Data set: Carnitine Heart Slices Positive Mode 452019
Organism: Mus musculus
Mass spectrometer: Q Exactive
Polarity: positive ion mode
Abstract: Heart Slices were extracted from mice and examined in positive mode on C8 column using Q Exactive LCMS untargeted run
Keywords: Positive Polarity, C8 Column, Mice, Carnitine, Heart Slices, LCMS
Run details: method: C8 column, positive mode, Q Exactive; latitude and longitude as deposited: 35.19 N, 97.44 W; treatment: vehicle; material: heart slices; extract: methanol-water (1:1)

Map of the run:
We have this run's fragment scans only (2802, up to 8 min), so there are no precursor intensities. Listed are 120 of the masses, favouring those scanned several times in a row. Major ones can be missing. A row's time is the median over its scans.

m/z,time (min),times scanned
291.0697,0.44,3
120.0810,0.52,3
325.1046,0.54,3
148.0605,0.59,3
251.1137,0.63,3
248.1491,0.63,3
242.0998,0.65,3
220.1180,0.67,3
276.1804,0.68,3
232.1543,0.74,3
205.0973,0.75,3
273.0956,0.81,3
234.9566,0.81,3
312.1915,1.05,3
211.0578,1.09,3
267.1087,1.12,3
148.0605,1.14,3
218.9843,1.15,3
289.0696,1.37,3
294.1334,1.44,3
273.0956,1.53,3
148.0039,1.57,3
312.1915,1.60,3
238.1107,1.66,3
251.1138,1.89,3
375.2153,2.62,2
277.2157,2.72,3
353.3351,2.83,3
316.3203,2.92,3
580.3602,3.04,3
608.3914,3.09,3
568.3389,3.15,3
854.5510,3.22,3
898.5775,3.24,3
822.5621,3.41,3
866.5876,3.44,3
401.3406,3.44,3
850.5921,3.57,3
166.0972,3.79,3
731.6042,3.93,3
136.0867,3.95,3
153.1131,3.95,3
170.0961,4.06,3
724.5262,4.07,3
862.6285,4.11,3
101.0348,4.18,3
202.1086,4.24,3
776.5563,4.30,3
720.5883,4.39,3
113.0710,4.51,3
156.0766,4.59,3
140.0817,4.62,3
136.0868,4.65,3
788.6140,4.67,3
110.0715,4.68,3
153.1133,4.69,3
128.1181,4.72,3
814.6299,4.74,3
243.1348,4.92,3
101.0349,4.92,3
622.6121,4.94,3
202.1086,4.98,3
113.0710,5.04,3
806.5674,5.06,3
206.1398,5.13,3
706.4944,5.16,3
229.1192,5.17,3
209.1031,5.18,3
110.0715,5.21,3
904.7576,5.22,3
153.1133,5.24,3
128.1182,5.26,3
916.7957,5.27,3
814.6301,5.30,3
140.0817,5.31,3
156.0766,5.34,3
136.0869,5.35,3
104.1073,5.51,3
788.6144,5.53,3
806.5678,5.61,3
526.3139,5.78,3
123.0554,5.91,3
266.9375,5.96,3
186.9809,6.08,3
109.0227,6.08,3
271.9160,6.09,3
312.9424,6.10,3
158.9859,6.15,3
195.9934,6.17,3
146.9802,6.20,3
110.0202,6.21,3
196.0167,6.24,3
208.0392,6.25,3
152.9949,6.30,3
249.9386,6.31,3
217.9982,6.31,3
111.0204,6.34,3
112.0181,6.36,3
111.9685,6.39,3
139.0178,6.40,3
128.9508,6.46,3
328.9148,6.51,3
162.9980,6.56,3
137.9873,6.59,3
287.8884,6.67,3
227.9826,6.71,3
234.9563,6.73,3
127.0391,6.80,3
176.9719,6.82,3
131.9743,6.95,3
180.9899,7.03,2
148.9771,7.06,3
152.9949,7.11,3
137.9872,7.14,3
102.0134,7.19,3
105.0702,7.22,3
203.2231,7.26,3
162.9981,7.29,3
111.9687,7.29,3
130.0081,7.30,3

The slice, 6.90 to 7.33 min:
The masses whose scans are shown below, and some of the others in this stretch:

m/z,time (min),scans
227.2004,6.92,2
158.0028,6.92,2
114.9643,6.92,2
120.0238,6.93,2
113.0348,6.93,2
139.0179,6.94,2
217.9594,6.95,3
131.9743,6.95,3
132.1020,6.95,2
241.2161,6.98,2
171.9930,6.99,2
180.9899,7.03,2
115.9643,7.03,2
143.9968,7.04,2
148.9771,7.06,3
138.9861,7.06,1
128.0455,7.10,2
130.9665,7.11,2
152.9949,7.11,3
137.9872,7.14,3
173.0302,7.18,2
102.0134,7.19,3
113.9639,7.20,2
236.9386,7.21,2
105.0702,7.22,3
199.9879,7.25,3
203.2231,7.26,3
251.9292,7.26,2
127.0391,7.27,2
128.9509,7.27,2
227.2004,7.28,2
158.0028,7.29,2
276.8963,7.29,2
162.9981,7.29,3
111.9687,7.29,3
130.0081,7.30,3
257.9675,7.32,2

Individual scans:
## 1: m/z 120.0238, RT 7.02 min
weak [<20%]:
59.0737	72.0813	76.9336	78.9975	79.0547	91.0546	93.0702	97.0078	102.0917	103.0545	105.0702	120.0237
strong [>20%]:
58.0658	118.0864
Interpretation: No formula scored well. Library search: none.

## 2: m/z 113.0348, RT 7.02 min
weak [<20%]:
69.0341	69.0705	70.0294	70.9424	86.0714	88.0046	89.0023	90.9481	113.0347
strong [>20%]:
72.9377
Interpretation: Ion formula probably C4H5N2O2+. This spectrum alone may not be enough to confirm it. Much of the strong signal is not assigned to this ion.

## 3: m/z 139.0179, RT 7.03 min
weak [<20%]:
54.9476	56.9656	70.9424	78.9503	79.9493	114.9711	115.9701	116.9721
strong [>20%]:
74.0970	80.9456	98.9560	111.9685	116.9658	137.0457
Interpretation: Reads as inorganic or metal-containing ion.

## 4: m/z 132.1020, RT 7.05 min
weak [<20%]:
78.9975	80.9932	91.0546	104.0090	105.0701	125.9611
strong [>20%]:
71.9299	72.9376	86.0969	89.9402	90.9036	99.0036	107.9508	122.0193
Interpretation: Likely formula C6H13NO2 ([M+H]+, ion C6H14NO2+). Much of the strong signal is not assigned to this ion.

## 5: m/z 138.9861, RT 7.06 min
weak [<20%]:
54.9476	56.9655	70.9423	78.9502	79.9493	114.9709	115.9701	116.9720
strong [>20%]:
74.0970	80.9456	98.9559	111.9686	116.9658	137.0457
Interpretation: Reads as inorganic or metal-containing ion.

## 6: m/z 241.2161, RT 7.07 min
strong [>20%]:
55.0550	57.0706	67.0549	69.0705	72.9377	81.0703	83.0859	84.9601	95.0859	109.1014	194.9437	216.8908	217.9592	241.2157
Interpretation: A weak lead: FA 15:1, C15H28O2, [M+H]+.
Assigned peaks:
241.2157 C15H29O2+ (precursor)
109.1014 C8H13+
95.0859 C7H11+
83.0859 C6H11+
81.0703 C6H9+
69.0705 C5H9+
67.0549 C5H7+
57.0706 C4H9+
55.0550 C4H7+

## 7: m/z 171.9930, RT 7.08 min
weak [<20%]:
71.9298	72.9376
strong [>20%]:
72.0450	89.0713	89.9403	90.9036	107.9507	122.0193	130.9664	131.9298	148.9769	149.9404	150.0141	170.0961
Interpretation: Reads as inorganic or metal-containing ion.

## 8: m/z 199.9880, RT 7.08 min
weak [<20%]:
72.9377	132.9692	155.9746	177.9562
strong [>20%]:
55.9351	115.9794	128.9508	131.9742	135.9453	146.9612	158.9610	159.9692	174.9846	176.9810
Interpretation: Reads as inorganic or metal-containing ion.

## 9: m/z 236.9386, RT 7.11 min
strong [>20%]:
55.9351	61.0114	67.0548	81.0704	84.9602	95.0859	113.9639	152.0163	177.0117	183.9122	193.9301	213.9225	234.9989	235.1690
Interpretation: Reads as inorganic or metal-containing ion. This scan alone may not settle the call.

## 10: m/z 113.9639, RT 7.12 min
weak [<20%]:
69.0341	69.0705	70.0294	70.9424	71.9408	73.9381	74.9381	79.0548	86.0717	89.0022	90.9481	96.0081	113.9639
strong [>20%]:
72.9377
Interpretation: Reads as inorganic or metal-containing ion.

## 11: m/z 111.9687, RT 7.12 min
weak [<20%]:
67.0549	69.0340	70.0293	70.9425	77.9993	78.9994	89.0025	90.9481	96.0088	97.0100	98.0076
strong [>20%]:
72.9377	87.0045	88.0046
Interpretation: No formula scored well. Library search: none.

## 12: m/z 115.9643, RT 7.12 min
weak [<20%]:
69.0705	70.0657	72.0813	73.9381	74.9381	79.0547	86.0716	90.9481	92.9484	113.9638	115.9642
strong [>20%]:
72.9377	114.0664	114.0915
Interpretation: No formula scored well. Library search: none.

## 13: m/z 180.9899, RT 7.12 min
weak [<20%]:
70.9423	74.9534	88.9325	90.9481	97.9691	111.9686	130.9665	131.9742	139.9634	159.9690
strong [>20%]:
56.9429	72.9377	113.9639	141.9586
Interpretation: Reads as inorganic or metal-containing ion.

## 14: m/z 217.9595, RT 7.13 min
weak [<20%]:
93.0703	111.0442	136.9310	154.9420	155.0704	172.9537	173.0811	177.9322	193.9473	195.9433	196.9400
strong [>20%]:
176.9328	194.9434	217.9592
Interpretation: Reads as inorganic or metal-containing ion.

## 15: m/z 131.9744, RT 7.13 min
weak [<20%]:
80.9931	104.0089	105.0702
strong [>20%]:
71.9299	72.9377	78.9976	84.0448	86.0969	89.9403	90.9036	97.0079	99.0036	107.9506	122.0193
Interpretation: Reads as inorganic or metal-containing ion. This scan alone may not settle the call.

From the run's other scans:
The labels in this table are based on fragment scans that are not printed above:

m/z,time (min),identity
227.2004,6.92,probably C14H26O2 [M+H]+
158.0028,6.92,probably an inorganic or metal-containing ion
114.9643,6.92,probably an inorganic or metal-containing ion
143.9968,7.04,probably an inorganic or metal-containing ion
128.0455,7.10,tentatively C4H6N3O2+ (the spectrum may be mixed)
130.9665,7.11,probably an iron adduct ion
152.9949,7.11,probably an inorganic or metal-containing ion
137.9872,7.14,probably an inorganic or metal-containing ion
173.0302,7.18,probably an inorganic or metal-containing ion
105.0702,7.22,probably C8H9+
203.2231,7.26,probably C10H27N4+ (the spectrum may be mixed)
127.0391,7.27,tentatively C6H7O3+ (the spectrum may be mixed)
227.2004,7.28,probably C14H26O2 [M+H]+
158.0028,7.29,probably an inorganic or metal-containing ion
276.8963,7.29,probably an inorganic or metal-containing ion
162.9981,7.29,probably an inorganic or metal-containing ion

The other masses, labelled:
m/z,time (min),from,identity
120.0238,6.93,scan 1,unlabelled
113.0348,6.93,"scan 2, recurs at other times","tentatively C4H5N2O2+ (the spectrum may be mixed) (perhaps background, or a peak's tail)"
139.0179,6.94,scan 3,probably an inorganic or metal-containing ion
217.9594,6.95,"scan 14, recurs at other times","probably an inorganic or metal-containing ion (perhaps background, or a peak's tail)"
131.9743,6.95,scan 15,probably an inorganic or metal-containing ion
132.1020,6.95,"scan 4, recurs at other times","probably C6H13NO2 [M+H]+ (the spectrum may be mixed) (perhaps background, or a peak's tail)"
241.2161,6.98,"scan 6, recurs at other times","tentatively FA 15:1, C15H28O2 [M+H]+ (perhaps background, or a peak's tail)"
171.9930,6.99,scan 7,probably an inorganic or metal-containing ion
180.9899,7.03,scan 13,probably an inorganic or metal-containing ion
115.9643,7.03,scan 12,unlabelled
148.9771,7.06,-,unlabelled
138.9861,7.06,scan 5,probably an inorganic or metal-containing ion
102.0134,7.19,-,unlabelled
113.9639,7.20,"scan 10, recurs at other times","probably an inorganic or metal-containing ion (perhaps background, or a peak's tail)"
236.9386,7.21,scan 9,probably an inorganic or metal-containing ion
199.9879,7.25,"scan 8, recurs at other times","probably an inorganic or metal-containing ion (perhaps background, or a peak's tail)"
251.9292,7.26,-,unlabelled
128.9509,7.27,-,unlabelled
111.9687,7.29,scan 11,unlabelled
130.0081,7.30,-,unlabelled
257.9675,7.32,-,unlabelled